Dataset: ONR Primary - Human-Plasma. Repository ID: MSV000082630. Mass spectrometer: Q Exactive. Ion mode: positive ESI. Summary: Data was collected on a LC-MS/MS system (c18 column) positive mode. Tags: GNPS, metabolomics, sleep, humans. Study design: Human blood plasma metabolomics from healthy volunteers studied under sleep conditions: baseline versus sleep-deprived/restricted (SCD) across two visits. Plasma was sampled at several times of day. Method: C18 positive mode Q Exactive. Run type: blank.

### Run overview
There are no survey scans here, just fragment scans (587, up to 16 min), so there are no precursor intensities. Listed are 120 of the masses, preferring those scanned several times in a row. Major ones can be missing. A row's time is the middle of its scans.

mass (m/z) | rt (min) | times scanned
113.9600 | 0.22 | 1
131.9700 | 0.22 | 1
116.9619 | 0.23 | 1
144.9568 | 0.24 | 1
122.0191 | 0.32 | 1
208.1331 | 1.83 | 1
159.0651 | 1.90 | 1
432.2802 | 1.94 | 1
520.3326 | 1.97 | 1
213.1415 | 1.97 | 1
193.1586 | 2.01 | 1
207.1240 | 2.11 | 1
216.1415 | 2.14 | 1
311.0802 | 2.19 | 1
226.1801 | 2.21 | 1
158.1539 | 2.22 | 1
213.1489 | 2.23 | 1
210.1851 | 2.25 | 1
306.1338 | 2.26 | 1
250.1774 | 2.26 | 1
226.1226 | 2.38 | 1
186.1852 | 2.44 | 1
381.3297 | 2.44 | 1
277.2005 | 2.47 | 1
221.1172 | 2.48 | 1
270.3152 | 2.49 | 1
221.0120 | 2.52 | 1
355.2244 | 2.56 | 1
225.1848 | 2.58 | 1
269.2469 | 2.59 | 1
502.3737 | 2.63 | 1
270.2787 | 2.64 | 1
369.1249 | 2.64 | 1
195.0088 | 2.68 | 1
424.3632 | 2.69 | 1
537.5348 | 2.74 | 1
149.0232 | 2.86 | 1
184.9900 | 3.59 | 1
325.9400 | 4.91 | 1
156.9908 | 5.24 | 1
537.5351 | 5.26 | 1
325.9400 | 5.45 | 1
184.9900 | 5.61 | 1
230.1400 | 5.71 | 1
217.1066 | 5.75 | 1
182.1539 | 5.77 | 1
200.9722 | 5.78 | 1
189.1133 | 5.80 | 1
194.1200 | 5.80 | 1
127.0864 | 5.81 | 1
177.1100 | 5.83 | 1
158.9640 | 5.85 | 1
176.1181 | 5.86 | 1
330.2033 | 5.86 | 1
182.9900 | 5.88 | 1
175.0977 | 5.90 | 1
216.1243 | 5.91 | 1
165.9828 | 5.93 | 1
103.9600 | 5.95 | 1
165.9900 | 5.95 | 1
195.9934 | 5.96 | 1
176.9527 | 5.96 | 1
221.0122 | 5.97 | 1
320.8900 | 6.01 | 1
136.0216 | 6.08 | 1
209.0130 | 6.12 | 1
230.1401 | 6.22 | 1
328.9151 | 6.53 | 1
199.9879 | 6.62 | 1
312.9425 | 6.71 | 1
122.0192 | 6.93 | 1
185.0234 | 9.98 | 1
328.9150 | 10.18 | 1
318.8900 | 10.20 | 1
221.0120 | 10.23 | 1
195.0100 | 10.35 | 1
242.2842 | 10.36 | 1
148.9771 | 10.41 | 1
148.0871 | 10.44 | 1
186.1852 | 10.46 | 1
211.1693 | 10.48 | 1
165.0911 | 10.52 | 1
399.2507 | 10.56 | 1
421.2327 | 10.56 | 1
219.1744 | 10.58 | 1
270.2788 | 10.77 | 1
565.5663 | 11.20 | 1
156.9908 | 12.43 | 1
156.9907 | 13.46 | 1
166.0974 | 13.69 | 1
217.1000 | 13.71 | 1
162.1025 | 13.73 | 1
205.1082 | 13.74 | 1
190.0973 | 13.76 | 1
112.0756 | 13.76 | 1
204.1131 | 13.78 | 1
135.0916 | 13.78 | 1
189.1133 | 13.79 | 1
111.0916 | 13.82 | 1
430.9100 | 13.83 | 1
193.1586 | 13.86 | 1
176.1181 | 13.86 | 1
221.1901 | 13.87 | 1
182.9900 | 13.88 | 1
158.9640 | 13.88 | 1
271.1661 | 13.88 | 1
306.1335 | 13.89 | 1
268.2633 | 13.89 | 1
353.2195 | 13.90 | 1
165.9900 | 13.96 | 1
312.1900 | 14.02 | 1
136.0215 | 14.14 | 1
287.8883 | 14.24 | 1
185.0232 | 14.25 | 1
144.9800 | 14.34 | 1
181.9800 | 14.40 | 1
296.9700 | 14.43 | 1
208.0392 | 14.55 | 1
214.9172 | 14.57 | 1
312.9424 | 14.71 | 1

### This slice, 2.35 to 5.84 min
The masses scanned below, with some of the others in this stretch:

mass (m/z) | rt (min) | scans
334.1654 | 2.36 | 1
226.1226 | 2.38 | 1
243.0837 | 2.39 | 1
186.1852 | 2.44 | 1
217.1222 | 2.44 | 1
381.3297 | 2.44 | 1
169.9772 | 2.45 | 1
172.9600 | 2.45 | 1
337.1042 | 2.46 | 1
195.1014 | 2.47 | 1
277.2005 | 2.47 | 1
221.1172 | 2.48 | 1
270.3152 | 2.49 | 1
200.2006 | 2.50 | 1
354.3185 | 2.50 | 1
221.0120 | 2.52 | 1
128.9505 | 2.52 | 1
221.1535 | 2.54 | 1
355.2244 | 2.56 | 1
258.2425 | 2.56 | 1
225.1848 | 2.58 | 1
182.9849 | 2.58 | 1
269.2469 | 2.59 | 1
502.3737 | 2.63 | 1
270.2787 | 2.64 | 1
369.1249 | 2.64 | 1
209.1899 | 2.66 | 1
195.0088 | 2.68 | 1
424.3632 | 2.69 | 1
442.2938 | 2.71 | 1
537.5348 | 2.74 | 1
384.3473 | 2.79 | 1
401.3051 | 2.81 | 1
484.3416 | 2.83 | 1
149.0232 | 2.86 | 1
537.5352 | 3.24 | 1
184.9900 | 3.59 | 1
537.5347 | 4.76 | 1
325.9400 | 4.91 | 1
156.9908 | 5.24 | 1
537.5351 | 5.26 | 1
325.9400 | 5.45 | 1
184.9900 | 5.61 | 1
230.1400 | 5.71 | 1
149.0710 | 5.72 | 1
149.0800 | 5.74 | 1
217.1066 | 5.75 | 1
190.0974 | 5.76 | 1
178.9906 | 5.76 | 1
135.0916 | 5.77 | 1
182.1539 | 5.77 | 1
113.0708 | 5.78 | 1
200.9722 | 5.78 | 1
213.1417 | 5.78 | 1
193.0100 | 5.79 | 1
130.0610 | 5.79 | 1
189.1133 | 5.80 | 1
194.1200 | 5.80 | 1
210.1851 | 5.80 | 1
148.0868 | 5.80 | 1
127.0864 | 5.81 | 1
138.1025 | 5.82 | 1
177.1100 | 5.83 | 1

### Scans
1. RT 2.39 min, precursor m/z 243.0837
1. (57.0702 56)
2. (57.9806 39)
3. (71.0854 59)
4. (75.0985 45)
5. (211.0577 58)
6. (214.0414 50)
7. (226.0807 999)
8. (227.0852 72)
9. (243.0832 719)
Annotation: Tentative formulas, best first: C15H15OS+, score 0.81; C9H16NaO6+, score 0.16. Assuming C15H15OS+: assigned ions: 211.0577 C14H11S+, 57.0702 C4H9+.

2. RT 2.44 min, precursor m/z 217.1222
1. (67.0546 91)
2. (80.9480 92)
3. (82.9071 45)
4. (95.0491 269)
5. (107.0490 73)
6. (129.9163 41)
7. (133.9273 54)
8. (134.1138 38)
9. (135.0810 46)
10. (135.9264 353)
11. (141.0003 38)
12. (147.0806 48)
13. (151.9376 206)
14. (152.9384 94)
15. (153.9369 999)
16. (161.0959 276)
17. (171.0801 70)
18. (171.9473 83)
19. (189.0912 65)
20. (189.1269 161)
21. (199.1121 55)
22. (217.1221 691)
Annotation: Composition C14H17O2+; not identified further. A better scan would help confirm this. Much of the strong signal is not assigned to this ion.

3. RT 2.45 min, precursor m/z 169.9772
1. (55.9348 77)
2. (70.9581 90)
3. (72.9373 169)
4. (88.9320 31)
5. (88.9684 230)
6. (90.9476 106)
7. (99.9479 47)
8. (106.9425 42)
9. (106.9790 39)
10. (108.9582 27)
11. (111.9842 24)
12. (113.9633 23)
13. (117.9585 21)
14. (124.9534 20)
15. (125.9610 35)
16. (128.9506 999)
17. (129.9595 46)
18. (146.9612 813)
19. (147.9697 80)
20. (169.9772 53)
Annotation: Reads as inorganic or metal-containing ion.

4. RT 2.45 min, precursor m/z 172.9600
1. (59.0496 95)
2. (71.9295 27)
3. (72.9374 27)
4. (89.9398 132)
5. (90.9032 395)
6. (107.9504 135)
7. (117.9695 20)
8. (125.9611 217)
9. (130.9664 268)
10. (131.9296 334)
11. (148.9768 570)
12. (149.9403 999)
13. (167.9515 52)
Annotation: Reads as inorganic or metal-containing ion.

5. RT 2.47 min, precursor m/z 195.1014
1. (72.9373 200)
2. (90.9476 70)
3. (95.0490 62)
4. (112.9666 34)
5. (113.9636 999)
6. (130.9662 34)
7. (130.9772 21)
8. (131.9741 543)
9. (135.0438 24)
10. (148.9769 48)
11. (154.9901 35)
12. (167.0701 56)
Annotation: Tentative composition C11H15O3+. Much of the strong signal is not assigned to this ion.

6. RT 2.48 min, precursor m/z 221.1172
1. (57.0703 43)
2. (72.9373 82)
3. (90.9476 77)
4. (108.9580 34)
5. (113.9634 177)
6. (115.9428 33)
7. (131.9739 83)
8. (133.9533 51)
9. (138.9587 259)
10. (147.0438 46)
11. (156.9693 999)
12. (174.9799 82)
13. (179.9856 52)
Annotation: C13H17O3+; most likely C13H16O3 as [M+H]+. No structure assigned. Much of the strong signal is not assigned to this ion.

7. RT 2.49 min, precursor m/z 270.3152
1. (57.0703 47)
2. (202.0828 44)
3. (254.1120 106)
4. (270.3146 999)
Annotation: Composition C18H40N+; not identified further.

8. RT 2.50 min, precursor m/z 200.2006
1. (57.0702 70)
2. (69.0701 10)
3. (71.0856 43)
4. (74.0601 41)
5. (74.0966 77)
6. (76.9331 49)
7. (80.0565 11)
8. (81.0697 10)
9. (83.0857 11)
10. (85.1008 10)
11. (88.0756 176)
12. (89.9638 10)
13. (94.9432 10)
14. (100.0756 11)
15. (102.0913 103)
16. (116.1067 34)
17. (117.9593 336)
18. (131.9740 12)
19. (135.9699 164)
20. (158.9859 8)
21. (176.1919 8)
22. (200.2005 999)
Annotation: C12H26NO+; most likely C12H25NO as [M+H]+. No structure assigned.

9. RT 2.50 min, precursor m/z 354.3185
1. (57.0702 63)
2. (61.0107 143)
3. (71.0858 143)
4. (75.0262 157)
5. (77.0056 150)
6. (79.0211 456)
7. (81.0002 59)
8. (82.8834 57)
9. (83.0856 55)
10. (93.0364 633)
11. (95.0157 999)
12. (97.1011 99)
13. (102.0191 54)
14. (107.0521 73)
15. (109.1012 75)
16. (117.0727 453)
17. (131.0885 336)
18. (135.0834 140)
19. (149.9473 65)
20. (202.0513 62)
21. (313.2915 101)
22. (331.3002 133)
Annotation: No confident match or formula.

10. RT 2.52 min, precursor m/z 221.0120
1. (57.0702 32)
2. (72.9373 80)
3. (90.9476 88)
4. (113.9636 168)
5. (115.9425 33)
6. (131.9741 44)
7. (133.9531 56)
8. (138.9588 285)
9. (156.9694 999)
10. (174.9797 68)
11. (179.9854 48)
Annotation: Reads as inorganic or metal-containing ion.

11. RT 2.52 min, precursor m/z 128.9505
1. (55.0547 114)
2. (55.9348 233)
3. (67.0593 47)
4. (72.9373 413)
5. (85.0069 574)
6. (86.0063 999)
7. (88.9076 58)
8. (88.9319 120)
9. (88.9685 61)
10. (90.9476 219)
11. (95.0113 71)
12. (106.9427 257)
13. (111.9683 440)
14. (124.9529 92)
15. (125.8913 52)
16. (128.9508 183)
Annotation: Reads as inorganic or metal-containing ion. A better scan would help confirm this.

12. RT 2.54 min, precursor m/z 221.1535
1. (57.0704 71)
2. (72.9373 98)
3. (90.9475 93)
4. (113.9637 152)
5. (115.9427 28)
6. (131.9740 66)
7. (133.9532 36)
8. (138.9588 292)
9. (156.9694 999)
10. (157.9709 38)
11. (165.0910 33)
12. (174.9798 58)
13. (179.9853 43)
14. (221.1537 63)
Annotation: Tentative composition C14H21O2+. This spectrum alone may not be enough to confirm it. Much of the strong signal is not assigned to this ion.

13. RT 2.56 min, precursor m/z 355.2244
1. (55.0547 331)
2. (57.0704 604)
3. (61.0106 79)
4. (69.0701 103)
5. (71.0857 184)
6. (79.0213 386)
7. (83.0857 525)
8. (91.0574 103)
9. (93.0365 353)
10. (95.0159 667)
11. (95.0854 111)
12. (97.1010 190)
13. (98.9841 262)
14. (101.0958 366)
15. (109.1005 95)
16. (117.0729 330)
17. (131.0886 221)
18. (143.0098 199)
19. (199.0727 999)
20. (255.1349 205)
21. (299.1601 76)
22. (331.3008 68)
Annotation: C16H36O6P+; most likely C16H35O6P as [M+H]+. No structure assigned.
Structure candidates for C16H35O6P [M+H]+, most likely first:
CCCCOCCOP(=O)(OCCCC)OCCOCCCC (in silico), p=21%
none of these, p=79%
Peaks:
255.1349 C10H24O5P+
199.0727 C6H16O5P+
143.0098 C2H8O5P+
109.1005 C8H13+
101.0958 C6H13O+
98.9841 H4O4P+
97.1010 C7H13+
95.0854 C7H11+
83.0857 C6H11+
71.0857 C5H11+
69.0701 C5H9+
57.0704 C4H9+
55.0547 C4H7+

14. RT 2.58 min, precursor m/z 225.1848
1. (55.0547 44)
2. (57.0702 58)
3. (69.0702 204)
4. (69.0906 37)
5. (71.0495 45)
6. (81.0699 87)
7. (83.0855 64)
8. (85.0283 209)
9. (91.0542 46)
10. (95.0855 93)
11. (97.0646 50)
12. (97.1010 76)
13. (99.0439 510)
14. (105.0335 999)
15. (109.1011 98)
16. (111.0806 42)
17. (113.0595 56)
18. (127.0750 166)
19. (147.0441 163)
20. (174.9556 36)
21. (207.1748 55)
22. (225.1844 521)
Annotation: Composition C14H25O2+; not identified further.

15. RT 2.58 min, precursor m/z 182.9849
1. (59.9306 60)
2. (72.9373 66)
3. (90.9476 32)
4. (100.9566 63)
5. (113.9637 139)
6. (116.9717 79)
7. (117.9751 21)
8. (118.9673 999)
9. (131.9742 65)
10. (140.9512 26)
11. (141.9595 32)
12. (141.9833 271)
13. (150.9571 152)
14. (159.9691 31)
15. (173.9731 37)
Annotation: Reads as inorganic or metal-containing ion.

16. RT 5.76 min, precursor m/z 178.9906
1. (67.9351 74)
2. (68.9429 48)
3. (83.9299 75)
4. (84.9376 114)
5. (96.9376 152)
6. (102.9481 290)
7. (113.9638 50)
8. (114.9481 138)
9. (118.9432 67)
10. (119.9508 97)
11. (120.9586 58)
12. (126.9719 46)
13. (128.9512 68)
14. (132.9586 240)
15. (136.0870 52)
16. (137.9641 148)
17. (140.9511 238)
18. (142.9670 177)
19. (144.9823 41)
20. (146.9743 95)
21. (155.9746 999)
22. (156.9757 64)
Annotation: Reads as inorganic or metal-containing ion.

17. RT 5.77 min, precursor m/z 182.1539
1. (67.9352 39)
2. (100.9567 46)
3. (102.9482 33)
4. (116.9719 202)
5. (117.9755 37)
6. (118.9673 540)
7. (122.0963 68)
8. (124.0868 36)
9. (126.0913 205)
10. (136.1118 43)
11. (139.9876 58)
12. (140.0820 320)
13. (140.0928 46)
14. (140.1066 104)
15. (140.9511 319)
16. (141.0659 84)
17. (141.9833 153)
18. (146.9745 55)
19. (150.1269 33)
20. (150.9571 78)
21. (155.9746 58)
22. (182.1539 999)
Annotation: Tentative composition C11H20NO+. This ion alone may not settle the call. Much of the strong signal is not assigned to this ion.

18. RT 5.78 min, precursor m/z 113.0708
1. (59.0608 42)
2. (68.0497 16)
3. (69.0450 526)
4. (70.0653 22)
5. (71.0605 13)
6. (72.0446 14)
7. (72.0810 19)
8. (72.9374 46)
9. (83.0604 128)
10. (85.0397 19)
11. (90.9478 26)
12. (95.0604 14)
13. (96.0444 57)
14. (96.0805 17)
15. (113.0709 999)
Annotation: Tentatively OCCn1ccnc1 or a related isomer (C5H8N2O, [M+H]+). Class: Azoles.
Structure candidates for C5H8N2O [M+H]+, most likely first:
OCCn1ccnc1, p=34%
none of these, p=66%
Peaks:
113.0709 precursor
96.0444 C5H6NO+ (NH3 lost)
83.0604 C4H7N2+ (CH2O lost)
70.0653 C4H8N+ (HNCO lost)
69.0450 C3H5N2+ (C2H4O lost)
59.0608 C2H7N2+ (C3H2O lost)

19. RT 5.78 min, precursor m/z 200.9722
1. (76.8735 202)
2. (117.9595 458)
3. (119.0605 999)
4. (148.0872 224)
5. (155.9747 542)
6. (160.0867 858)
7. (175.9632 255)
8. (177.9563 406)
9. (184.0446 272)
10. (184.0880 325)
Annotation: Reads as inorganic or metal-containing ion. A better scan would help confirm this.

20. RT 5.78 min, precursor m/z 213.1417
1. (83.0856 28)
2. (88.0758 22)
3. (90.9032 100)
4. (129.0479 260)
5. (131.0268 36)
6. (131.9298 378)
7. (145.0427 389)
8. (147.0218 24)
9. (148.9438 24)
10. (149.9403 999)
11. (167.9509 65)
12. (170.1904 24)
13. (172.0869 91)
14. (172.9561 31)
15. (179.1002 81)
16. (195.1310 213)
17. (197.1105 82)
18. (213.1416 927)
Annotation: Neutral losses: H2O to 195.1310.

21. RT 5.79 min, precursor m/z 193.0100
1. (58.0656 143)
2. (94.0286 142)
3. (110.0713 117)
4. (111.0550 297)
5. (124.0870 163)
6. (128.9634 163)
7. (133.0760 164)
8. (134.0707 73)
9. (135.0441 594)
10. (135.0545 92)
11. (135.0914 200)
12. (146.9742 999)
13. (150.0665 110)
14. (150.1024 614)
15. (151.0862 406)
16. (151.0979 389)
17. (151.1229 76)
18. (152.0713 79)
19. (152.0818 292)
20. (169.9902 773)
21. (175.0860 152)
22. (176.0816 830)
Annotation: Not annotated.

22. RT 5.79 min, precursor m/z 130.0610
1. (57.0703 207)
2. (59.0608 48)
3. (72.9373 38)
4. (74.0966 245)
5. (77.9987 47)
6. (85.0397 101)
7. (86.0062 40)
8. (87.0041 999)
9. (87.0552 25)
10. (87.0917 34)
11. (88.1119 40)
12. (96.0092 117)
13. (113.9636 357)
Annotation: Tentative composition C4H8N3O2+. This ion alone may not settle the call. Much of the strong signal is not assigned to this ion.

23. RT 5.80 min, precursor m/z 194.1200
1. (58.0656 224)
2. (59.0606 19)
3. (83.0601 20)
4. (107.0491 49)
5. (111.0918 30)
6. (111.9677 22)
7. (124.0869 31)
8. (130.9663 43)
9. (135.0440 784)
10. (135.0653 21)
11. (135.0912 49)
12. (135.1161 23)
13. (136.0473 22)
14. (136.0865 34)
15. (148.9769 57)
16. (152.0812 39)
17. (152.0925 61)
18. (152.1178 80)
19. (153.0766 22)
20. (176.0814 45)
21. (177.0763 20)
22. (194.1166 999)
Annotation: C11H16NO2+; most likely C11H15NO2 as [M+H]+. No structure assigned.
Peaks:
194.1166 precursor
135.0440 C8H7O2+ (C3H9N lost)
107.0491 C7H7O+ (C4H9NO lost)
58.0656 C3H8N+

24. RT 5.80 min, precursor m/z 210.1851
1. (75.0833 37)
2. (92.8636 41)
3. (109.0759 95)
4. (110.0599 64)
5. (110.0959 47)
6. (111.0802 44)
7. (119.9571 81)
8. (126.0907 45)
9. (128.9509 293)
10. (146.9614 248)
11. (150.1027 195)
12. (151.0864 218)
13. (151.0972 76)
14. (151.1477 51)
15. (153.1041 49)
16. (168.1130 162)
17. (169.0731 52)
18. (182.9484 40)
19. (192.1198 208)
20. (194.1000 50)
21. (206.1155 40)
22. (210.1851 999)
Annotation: No annotation.

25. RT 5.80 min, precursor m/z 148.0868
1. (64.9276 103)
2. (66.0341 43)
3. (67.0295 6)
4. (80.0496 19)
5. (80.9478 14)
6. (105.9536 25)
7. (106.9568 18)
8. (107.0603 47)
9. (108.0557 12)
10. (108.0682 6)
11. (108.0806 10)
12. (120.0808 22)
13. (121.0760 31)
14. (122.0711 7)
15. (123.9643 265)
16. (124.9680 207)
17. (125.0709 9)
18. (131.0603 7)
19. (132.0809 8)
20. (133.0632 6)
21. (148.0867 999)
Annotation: Tentative composition C8H10N3+.

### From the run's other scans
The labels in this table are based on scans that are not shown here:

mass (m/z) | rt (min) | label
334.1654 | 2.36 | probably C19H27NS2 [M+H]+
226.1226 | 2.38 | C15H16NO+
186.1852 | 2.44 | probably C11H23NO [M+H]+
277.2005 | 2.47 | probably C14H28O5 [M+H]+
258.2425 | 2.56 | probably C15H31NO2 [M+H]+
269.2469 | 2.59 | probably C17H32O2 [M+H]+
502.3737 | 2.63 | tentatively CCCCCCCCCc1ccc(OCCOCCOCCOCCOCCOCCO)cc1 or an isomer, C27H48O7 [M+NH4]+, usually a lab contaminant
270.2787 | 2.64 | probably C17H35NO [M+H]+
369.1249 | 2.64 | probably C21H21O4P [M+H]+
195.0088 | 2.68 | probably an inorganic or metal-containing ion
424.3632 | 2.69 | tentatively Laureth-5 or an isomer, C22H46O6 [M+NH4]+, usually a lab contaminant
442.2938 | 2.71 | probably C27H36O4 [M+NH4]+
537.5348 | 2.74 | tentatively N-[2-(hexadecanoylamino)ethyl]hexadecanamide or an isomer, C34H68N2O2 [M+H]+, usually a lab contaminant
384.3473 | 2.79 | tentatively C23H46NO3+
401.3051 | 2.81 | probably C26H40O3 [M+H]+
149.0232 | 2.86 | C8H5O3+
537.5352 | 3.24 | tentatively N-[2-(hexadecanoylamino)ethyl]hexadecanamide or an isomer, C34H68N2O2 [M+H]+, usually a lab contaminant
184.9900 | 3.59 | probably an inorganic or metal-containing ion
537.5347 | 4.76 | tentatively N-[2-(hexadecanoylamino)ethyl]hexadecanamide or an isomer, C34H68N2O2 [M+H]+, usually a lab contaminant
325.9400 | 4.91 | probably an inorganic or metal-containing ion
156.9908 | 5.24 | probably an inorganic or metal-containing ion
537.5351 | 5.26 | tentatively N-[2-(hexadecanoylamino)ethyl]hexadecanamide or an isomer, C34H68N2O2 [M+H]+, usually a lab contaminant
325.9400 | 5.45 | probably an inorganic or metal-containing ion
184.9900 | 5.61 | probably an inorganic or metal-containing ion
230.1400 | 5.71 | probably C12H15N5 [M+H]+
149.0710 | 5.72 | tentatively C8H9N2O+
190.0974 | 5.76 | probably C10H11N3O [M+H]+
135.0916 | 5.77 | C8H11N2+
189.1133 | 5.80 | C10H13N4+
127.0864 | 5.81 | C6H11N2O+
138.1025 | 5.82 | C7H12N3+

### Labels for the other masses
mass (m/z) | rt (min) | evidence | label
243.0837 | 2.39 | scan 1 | unlabelled
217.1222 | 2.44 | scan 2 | probably C14H17O2+ (the spectrum may be mixed)
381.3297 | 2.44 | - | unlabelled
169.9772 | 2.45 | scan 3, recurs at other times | probably an inorganic or metal-containing ion (perhaps background, or a peak's tail)
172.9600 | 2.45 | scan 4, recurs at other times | probably an inorganic or metal-containing ion (perhaps background, or a peak's tail)
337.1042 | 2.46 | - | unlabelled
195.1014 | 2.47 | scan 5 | tentatively C11H15O3+ (the spectrum may be mixed)
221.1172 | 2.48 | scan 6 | probably C13H16O3 [M+H]+ (the spectrum may be mixed)
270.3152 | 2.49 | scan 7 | probably C18H40N+
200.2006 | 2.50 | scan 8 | probably C12H25NO [M+H]+
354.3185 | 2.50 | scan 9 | unlabelled
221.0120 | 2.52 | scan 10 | probably an inorganic or metal-containing ion
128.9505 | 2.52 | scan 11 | probably an inorganic or metal-containing ion
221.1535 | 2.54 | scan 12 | tentatively C14H21O2+ (the spectrum may be mixed)
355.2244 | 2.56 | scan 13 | probably C16H35O6P [M+H]+
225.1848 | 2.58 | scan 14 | probably C14H25O2+
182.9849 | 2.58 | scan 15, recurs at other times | probably an inorganic or metal-containing ion (perhaps background, or a peak's tail)
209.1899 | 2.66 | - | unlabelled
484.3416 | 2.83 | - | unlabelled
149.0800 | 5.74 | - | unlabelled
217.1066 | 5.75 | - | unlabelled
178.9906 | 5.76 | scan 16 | probably an inorganic or metal-containing ion
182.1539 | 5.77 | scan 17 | tentatively C11H20NO+ (the spectrum may be mixed)
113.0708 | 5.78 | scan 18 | tentatively OCCn1ccnc1 or an isomer, C5H8N2O [M+H]+
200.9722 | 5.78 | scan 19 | probably an inorganic or metal-containing ion
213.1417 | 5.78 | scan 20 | unlabelled
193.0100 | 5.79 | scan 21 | unlabelled
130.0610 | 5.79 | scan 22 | tentatively C4H8N3O2+ (the spectrum may be mixed)
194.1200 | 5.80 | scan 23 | probably C11H15NO2 [M+H]+
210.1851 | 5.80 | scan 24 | unlabelled
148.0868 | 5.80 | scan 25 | tentatively C8H10N3+
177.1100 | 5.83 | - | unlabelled